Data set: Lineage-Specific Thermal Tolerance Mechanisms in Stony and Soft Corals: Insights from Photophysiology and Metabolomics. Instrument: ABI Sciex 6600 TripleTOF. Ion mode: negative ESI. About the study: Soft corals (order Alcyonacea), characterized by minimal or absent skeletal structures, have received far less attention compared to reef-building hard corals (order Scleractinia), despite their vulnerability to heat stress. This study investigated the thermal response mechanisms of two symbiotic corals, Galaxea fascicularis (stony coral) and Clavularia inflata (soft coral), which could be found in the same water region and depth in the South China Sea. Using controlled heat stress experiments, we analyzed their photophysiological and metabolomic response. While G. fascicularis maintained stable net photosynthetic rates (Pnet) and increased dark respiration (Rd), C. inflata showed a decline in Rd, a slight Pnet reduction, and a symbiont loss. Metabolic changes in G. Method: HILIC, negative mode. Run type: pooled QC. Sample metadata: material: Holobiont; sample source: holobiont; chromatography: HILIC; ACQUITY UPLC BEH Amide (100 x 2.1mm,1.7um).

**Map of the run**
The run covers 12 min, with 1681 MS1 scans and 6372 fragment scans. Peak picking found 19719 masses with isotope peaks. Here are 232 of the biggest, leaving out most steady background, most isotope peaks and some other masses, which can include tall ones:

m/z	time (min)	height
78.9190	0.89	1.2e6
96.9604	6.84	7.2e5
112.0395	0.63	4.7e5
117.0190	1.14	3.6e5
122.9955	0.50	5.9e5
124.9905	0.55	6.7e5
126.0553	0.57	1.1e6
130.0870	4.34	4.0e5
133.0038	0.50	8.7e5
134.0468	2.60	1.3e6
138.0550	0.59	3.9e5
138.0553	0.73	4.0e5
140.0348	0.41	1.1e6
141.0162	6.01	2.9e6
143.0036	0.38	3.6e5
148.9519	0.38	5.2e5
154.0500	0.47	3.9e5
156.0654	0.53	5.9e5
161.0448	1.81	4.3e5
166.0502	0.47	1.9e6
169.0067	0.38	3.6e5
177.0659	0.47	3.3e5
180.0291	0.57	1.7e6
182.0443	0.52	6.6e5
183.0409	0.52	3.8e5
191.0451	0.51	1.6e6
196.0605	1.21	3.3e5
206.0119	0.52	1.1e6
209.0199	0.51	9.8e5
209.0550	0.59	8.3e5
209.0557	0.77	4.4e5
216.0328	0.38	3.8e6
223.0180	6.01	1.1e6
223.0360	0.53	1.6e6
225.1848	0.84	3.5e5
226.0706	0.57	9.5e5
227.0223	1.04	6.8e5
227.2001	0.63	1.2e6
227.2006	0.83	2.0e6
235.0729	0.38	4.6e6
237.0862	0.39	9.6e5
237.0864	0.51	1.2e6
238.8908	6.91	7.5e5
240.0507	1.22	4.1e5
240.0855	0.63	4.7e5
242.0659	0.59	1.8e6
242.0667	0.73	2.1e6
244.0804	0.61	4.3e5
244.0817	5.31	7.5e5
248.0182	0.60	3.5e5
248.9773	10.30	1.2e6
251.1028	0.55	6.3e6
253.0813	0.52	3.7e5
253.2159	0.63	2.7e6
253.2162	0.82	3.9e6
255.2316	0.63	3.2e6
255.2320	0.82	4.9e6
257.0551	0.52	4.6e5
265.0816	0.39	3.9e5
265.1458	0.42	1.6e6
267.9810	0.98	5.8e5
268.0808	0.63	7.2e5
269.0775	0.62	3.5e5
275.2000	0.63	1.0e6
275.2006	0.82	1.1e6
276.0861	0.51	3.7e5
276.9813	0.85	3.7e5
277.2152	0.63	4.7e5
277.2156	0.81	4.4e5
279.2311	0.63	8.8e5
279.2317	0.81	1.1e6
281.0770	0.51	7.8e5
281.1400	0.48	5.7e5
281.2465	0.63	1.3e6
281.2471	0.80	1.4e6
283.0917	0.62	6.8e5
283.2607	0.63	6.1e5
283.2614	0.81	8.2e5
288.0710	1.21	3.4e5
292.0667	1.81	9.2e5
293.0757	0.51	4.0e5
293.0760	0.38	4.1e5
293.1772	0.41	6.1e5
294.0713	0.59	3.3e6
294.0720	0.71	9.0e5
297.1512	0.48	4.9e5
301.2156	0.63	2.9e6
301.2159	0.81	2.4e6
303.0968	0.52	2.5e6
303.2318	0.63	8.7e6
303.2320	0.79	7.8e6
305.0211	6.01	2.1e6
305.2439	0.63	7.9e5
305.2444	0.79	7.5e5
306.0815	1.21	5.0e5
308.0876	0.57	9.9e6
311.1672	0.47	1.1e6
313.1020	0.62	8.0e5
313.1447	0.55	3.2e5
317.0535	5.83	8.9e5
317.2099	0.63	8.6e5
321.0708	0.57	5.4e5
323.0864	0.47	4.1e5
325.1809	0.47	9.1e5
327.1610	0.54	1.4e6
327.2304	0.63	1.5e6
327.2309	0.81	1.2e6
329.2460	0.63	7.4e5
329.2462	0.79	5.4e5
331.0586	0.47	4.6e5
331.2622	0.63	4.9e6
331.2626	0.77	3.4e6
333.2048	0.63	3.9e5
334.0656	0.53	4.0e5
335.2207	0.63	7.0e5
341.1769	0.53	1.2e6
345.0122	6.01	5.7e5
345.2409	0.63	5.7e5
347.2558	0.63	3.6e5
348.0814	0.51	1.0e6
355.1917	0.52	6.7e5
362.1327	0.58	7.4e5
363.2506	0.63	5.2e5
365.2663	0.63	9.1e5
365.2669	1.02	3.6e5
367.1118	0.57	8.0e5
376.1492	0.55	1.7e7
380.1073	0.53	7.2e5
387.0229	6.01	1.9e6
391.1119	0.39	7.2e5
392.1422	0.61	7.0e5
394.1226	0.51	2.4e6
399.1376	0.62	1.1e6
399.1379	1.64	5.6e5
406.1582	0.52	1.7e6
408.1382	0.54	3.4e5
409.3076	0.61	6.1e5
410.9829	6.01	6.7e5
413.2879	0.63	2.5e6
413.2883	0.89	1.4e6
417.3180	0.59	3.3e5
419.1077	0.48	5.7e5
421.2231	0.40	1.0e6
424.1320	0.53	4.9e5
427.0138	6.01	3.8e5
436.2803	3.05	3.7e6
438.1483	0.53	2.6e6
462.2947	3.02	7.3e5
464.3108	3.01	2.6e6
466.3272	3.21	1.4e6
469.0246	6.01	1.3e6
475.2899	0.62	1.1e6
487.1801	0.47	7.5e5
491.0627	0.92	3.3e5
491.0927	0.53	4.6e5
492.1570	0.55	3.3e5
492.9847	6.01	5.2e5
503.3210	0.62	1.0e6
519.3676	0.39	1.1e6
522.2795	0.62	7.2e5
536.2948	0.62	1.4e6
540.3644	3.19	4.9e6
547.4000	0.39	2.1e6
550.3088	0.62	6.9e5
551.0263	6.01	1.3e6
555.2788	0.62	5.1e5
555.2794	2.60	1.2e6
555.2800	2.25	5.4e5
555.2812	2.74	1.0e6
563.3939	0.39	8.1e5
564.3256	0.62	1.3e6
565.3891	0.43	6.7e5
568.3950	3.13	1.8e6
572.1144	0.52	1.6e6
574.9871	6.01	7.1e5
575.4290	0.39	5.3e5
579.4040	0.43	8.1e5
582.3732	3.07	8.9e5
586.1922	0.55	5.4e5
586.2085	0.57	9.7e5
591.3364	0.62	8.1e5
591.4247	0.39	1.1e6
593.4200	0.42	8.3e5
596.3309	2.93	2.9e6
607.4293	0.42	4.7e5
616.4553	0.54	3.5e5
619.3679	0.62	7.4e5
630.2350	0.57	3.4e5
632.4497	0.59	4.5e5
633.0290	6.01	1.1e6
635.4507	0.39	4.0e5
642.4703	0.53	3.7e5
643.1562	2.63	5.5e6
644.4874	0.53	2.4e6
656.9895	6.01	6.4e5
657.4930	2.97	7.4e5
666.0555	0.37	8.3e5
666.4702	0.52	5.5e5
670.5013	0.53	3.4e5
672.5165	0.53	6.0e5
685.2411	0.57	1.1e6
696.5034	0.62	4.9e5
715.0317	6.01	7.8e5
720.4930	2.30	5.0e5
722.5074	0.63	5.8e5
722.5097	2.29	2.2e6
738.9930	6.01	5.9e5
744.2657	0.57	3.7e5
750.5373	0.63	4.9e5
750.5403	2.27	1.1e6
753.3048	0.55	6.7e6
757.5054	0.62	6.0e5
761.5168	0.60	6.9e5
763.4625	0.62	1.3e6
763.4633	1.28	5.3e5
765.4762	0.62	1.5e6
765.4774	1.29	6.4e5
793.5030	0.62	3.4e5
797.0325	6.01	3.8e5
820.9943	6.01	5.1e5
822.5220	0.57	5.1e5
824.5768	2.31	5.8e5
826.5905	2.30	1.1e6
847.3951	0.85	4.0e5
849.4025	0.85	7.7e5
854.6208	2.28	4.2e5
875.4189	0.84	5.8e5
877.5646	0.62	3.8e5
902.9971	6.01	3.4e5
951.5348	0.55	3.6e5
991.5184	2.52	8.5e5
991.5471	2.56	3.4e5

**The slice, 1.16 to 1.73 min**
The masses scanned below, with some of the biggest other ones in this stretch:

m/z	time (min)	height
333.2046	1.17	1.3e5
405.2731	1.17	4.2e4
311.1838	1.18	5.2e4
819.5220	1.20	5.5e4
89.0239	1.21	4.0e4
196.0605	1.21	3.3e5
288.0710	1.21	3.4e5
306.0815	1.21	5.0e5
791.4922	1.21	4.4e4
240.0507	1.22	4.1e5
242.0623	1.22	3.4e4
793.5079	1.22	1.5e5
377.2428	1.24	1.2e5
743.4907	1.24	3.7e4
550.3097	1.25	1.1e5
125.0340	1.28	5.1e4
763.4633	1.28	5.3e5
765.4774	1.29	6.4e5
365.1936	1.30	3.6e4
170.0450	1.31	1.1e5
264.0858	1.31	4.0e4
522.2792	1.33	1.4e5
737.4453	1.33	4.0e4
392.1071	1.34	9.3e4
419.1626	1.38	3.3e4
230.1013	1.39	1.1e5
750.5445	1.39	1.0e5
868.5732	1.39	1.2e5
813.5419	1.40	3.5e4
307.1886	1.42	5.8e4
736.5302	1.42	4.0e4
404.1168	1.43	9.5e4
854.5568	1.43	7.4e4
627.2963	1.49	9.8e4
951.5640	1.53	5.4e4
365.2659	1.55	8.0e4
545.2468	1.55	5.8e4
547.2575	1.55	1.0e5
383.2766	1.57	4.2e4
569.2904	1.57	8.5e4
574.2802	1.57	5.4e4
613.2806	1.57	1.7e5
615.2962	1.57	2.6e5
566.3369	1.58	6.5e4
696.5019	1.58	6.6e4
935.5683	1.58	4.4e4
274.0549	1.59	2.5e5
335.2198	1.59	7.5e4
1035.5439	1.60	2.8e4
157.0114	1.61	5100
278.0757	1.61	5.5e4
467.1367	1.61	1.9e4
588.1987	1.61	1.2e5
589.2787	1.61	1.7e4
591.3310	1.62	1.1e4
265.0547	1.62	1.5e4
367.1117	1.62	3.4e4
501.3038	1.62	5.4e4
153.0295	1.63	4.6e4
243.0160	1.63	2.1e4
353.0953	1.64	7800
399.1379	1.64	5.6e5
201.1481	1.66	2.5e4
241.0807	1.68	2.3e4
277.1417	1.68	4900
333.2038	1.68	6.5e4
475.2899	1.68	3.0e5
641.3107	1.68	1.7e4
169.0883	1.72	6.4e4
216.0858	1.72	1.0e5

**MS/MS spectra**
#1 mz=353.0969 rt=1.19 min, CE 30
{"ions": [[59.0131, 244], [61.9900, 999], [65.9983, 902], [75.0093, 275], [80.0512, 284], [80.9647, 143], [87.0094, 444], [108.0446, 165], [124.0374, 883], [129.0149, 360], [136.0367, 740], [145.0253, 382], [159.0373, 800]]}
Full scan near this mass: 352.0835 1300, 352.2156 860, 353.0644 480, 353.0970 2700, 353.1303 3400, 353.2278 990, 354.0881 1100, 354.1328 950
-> Small ions: 87.0094 C3H3O3-, 80.0512 C5H6N-, 75.0093 C2H3O3-, 59.0131 C2H3O2-. No confident formula. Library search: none. The spectrum may be mixed.

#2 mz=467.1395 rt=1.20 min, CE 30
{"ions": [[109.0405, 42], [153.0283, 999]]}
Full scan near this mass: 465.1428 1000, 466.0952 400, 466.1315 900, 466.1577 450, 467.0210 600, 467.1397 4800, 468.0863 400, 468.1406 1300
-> Tentative formulas, best first: C19H23N4O10- 0.32. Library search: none.

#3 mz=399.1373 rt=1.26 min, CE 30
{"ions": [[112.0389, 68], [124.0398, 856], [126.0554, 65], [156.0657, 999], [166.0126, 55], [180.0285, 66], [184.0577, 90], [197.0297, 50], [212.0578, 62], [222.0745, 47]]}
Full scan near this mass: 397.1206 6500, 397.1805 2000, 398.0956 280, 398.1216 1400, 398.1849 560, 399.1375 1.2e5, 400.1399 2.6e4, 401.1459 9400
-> Likely magnesium adduct ion: MgC16H25NO9-. Confidence 0.58.

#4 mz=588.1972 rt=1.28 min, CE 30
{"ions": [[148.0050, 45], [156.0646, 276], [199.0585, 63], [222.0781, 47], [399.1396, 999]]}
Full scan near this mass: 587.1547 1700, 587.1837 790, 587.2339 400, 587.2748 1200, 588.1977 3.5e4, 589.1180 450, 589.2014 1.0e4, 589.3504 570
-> Tentative formulas, best first: C29H35NO10P- 0.28. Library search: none.

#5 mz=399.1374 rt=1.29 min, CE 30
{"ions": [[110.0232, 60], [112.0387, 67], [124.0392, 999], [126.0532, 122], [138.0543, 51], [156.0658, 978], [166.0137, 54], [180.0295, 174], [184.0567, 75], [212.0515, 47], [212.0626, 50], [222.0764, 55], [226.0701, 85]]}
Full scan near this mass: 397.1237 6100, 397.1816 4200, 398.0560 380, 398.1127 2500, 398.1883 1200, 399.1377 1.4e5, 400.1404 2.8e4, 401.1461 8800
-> Likely magnesium adduct ion: MgC16H25NO9-. Confidence 0.58.

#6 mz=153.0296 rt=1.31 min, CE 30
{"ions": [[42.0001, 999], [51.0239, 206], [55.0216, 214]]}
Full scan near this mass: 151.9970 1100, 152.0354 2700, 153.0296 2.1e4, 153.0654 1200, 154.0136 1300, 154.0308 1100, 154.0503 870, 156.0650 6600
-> Tentative composition C6H5N2O3-. Confidence 0.62.
Assigned peaks:
51.0239 = C4H3-
42.0001 = CNO-
Chance of each structure for C6H6N2O3 [M-H]-:
2-Amino-4-nitrophenol, Nc1cc([N+](=O)[O-])ccc1O (10%)
something else (90%)

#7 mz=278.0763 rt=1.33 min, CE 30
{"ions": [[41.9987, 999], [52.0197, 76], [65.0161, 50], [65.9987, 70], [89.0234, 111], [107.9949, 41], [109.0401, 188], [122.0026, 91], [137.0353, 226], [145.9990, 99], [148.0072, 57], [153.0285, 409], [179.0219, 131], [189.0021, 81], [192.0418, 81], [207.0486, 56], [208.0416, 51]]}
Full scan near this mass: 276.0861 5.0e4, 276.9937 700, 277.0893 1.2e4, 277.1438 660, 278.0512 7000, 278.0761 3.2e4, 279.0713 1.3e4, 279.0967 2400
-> Small ions: 89.0234 C3H5O3-, 52.0197 C3H2N-. No confident formula. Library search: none.

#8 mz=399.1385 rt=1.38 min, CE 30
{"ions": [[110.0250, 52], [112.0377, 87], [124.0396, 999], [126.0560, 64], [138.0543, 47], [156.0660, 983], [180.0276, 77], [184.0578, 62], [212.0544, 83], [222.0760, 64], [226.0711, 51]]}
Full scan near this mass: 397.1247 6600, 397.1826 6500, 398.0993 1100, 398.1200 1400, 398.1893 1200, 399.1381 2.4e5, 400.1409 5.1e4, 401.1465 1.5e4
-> Likely magnesium adduct ion: MgC16H25NO9-. Confidence 0.58.

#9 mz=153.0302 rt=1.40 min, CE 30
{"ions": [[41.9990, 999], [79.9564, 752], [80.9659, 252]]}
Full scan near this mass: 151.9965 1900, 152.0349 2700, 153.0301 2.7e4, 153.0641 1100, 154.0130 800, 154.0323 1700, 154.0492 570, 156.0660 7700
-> Tentative composition C6H5N2O3-. Much of the strong signal is not assigned to this ion.

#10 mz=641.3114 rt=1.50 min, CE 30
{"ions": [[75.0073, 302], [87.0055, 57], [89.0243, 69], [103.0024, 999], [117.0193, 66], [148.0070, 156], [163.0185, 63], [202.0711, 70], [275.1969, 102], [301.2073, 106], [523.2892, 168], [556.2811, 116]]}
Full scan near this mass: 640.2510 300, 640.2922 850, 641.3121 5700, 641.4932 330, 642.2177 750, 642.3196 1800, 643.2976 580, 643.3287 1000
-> Small ions: 103.0024 C3H3O4-, 75.0073 C2H3O3-. No confident formula. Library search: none.

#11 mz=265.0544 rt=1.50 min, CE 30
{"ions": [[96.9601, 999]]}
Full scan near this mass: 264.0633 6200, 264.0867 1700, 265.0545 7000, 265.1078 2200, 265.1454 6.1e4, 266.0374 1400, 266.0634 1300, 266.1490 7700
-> Tentative composition C13H13O4S-. A better scan would help confirm this. Confidence 0.81. The spectrum may be mixed.
Assigned peaks:
96.9601 = HO4S-

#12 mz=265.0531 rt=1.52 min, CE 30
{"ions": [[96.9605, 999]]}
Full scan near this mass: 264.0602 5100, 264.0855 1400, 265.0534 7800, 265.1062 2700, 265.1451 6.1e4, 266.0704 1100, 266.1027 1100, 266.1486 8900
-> Tentative composition C13H13O4S-. Confidence 0.83. The spectrum may be mixed.
Assigned peaks:
96.9605 = HO4S-

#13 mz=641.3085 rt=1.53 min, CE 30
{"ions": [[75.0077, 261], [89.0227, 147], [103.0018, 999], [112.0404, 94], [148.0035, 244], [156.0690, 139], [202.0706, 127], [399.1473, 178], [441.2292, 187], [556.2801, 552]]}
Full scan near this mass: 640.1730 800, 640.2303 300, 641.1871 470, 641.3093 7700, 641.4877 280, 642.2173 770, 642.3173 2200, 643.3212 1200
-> Small ions: 103.0018 C3H3O4-, 89.0227 C3H5O3-, 75.0077 C2H3O3-. No confident formula. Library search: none.

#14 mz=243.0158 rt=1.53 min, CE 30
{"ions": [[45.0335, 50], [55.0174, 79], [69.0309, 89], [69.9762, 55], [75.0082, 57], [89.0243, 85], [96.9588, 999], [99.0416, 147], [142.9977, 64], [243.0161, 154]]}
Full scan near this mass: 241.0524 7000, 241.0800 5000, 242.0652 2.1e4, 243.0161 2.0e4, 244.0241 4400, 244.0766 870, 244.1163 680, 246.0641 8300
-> Ion C6H11O8S-, likely [M-H]- of C6H12O8S; structure open. A better scan would help confirm this. Confidence 0.92.
Assigned peaks:
243.0161 = C6H11O8S- (precursor)
142.9977 = C5H3O5-
96.9588 = HO4S-
89.0243 = C3H5O3-
75.0082 = C2H3O3-
55.0174 = C3H3O-
45.0335 = C2H5O-
Chance of each structure for C6H12O8S [M-H]-:
CC1OC(OS(=O)(=O)O)C(O)C(O)C1O (11%)
CC1OC(O)C(O)C(OS(=O)(=O)O)C1O (7%)
[(2S)-3,4,5-trihydroxyoxan-2-yl]methyl hydrogen sulfate, O=S(=O)(O)OCC1OCC(O)C(O)C1O (5%)
CC(OS(=O)(=O)O)C(O)C(O)C(O)C=O (4%)
something else (73%)

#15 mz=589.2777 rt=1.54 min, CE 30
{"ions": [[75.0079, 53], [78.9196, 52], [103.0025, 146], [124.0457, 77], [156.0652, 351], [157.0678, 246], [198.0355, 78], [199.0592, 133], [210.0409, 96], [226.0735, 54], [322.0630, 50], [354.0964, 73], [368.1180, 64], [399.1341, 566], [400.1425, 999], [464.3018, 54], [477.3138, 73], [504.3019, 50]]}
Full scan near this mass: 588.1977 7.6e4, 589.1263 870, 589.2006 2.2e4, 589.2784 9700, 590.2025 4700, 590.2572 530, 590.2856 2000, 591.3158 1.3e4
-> Small ions: 103.0025 C3H3O4-, 75.0079 C2H3O3-. No confident formula. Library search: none. The spectrum may be mixed.

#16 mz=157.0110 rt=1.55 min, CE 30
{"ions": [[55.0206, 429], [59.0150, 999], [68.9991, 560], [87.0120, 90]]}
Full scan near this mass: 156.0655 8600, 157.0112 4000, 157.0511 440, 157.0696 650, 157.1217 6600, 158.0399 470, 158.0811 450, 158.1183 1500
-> Tentative composition C4H4F3O3-. Confidence 0.51. The spectrum may be mixed.
Assigned peaks:
59.0150 = C2H3O2- (loss of C2HF3O)
55.0206 = C3H3O-
Chance of each structure for C4H5F3O3 [M-H]-:
4,4,4-trifluoro-3,3-dihydroxybutan-2-one, CC(=O)C(O)(O)C(F)(F)F (10%)
something else (90%)

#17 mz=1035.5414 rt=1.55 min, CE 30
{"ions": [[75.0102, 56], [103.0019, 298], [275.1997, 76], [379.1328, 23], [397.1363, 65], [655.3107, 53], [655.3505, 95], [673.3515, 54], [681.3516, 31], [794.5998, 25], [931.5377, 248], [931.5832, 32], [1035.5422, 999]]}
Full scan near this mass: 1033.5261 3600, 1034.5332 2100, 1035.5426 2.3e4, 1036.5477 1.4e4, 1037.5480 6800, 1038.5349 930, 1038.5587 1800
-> Small ions: 103.0019 C3H3O4-, 75.0102 C2H3O3-. No confident formula. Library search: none.

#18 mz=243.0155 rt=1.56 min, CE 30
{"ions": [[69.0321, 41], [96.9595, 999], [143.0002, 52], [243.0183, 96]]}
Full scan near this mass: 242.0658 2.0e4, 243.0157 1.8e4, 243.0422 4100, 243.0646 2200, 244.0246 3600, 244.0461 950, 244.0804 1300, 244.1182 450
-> Ion C6H11O8S-, likely [M-H]- of C6H12O8S; structure open. A better scan would help confirm this. Confidence 0.91.
Assigned peaks:
243.0183 = C6H11O8S- (precursor)
96.9595 = HO4S-
Chance of each structure for C6H12O8S [M-H]-:
CC1OC(OS(=O)(=O)O)C(O)C(O)C1O (11%)
CC1OC(O)C(O)C(OS(=O)(=O)O)C1O (7%)
[(2S)-3,4,5-trihydroxyoxan-2-yl]methyl hydrogen sulfate, O=S(=O)(O)OCC1OCC(O)C(O)C1O (5%)
CC(OS(=O)(=O)O)C(O)C(O)C(O)C=O (4%)
something else (73%)

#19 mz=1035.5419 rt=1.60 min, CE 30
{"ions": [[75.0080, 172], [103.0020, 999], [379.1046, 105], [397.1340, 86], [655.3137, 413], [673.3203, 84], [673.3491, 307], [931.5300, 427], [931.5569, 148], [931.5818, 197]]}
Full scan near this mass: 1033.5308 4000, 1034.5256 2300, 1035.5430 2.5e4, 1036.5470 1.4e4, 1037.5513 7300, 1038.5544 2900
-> Small ions: 103.0020 C3H3O4-, 75.0080 C2H3O3-. No confident formula. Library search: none.

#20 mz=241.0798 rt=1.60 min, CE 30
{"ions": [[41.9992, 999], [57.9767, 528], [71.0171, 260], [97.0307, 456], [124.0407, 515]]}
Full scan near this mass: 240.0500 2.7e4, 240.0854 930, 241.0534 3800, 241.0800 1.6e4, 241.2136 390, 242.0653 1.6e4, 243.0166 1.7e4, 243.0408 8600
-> Ion C10H13N2O5-, likely [M-H]- of C10H14N2O5; structure open. A better scan would help confirm this. Confidence 0.75.
Assigned peaks:
124.0407 = C6H6NO2-
97.0307 = C5H5O2-
41.9992 = CNO-
Chance of each structure for C10H14N2O5 [M-H]-:
Thymidine, Cc1cn(C2CC(O)C(CO)O2)c(=O)[nH]c1=O (19%)
Cc1cn(CC2OCC(CO)O2)c(=O)[nH]c1=O (5%)
CC1(C2CC(O)C(CO)O2)C=NC(=O)NC1=O (4%)
Cc1cn(CC2COC(CO)O2)c(=O)[nH]c1=O (4%)
something else (68%)

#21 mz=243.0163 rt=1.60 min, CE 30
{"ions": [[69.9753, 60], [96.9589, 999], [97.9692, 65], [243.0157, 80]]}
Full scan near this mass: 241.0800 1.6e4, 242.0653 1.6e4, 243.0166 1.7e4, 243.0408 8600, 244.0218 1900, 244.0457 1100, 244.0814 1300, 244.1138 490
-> Ion C6H11O8S-, likely [M-H]- of C6H12O8S; structure open. A better scan would help confirm this. Confidence 0.92.
Assigned peaks:
243.0157 = C6H11O8S- (precursor)
96.9589 = HO4S-
Chance of each structure for C6H12O8S [M-H]-:
CC1OC(OS(=O)(=O)O)C(O)C(O)C1O (11%)
CC1OC(O)C(O)C(OS(=O)(=O)O)C1O (7%)
[(2S)-3,4,5-trihydroxyoxan-2-yl]methyl hydrogen sulfate, O=S(=O)(O)OCC1OCC(O)C(O)C1O (5%)
CC(OS(=O)(=O)O)C(O)C(O)C(O)C=O (4%)
something else (73%)

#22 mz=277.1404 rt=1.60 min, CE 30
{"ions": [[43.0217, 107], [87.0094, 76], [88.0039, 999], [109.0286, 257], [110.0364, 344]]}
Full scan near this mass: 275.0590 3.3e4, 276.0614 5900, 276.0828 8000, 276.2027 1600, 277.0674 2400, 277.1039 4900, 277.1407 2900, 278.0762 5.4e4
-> Tentative composition C16H21O4-. A better scan would help confirm this. Much of the strong signal is not assigned to this ion. The spectrum may be mixed.

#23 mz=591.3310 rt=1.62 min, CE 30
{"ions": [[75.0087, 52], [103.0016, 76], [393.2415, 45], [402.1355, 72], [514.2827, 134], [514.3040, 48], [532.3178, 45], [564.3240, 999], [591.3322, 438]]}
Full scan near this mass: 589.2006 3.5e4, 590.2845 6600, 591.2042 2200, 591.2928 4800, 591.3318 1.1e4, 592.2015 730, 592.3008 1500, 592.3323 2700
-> Mass differences fit HCN to 564.3240. Small ions: 103.0016 C3H3O4-, 75.0087 C2H3O3-. No confident formula. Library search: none.

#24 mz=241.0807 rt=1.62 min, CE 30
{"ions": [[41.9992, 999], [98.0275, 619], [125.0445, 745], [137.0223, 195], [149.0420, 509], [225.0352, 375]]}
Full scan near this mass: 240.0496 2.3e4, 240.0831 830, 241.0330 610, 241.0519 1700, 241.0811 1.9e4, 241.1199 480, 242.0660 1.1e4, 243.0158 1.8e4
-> The ion is C10H13N2O5-. A better scan would help confirm this. Confidence 0.93.
Assigned peaks:
137.0223 = C7H5O3-
125.0445 = C3H9O5-
41.9992 = CNO-
Chance of each structure for C10H14N2O5 [M-H]-:
Thymidine, Cc1cn(C2CC(O)C(CO)O2)c(=O)[nH]c1=O (42%)
something else (58%)

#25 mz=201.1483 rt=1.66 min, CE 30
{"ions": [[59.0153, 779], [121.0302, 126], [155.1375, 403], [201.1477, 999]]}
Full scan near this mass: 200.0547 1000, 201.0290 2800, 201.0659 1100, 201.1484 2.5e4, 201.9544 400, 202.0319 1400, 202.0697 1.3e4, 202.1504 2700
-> Ion C11H21O3-, likely [M-H]- of C11H22O3; structure open. A better scan would help confirm this. Confidence 0.90.
Assigned peaks:
201.1477 = C11H21O3- (precursor)
59.0153 = C2H3O2-
Chance of each structure for C11H22O3 [M-H]-:
11-hydroxyundecanoic acid, O=C(O)CCCCCCCCCCO (12%)
3S-hydroxy-undecanoic acid, CCCCCCCCC(O)CC(=O)O (4%)
something else (84%)

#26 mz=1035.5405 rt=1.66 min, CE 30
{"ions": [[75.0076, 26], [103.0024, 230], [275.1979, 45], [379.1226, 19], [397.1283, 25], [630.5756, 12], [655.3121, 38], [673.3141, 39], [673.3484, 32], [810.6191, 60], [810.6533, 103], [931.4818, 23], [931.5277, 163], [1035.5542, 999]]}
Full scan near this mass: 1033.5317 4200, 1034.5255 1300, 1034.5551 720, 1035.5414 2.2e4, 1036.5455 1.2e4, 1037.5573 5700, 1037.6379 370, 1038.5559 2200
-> Small ions: 103.0024 C3H3O4-, 75.0076 C2H3O3-. No confident formula. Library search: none.

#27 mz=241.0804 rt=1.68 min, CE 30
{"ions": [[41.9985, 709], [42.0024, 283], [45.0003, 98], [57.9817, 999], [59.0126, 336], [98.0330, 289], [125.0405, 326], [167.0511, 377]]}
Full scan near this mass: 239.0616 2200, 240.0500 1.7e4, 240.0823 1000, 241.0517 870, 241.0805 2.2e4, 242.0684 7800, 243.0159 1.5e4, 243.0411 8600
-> The ion is C10H13N2O5-. A better scan would help confirm this. Much of the strong signal is not assigned to this ion.

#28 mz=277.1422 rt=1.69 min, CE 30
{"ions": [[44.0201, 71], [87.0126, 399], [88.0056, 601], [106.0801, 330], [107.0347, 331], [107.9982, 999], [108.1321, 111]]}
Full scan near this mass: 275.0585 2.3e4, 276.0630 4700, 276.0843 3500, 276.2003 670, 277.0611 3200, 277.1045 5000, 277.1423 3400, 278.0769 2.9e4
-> Tentative composition C16H21O4-. A better scan would help confirm this. Much of the strong signal is not assigned to this ion. The spectrum may be mixed.

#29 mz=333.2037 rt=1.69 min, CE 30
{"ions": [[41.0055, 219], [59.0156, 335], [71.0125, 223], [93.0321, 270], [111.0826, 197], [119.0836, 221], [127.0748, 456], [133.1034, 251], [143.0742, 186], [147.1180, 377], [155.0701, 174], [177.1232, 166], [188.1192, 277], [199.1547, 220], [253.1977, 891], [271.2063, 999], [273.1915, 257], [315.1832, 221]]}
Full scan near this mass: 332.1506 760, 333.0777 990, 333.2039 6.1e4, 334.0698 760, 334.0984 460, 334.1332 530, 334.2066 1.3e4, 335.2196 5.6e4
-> Tentative composition C20H29O4-. Confidence 0.83.
Assigned peaks:
271.2063 = C19H27O- (loss of CH2O3)
253.1977 = C19H25- (loss of CH4O4)
155.0701 = C8H11O3-
147.1180 = C11H15-
133.1034 = C10H13-
127.0748 = C7H11O2-
111.0826 = C7H11O-
71.0125 = C3H3O2-
59.0156 = C2H3O2-

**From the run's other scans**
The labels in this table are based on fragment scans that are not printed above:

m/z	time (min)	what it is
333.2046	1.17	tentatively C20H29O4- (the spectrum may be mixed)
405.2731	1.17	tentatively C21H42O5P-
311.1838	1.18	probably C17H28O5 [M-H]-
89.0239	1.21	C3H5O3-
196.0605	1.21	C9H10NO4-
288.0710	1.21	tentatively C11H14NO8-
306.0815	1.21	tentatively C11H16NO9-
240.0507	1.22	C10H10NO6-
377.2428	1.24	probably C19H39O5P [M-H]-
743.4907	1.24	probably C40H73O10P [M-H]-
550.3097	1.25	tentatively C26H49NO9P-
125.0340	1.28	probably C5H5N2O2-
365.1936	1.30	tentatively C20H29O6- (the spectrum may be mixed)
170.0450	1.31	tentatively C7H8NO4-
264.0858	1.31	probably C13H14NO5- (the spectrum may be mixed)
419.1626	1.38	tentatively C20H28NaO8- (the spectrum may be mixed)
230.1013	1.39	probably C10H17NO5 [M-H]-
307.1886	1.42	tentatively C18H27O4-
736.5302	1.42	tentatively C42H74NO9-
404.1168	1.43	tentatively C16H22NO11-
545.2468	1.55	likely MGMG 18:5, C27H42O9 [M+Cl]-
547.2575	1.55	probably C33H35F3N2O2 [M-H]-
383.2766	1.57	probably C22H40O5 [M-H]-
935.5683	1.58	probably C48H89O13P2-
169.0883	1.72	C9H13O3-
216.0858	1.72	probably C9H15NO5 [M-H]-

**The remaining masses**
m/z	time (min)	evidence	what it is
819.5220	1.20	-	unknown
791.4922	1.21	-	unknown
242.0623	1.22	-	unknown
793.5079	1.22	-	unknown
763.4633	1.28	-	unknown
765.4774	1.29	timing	probably [M+Na-2H]- of the molecule that gives 743.4907 (C40H73O10P)
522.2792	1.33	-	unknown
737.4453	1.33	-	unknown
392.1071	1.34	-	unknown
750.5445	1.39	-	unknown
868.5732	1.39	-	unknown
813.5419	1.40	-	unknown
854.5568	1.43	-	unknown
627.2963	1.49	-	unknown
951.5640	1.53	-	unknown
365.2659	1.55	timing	probably [M-H-H2O]- of the molecule that gives 383.2766 (C22H40O5)
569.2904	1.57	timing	probably [M+CH3COO]- of the molecule that gives 545.2468 (likely MGMG 18:5)
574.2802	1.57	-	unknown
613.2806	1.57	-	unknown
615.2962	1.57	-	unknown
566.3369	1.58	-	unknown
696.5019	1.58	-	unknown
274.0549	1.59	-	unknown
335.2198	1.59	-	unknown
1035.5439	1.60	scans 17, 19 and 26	unknown
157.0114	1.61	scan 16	tentatively C4H4F3O3- (the spectrum may be mixed)
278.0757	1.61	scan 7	unknown
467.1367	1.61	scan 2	unknown
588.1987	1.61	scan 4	unknown
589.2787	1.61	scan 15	unknown
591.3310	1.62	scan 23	unknown
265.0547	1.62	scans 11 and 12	tentatively C13H13O4S- (the spectrum may be mixed)
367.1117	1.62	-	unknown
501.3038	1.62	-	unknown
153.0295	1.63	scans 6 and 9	tentatively C6H5N2O3-
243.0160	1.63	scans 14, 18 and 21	probably C6H12O8S [M-H]-
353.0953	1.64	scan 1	unknown
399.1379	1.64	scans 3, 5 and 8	probably a magnesium adduct ion
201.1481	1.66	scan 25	probably C11H22O3 [M-H]-
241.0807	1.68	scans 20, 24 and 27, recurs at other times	probably C10H14N2O5 [M-H]- (perhaps background, or a peak's tail)
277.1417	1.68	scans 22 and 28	tentatively C16H21O4- (the spectrum may be mixed)
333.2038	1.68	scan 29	tentatively C20H29O4-
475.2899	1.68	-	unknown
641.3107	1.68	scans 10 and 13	unknown

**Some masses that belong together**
- At 1.24 min, 2 masses probably come from one molecule, C40H73O10P: 743.4907 [M-H]- and 765.4774 [M+Na-2H]-.
- At 1.55 min, 2 masses probably come from one molecule, likely MGMG 18:5 (C27H42O9): 545.2468 [M+Cl]- and 569.2904 [M+CH3COO]-.
- At 1.57 min, 2 masses probably come from one molecule, C22H40O5: 383.2766 [M-H]- and 365.2659 [M-H-H2O]-.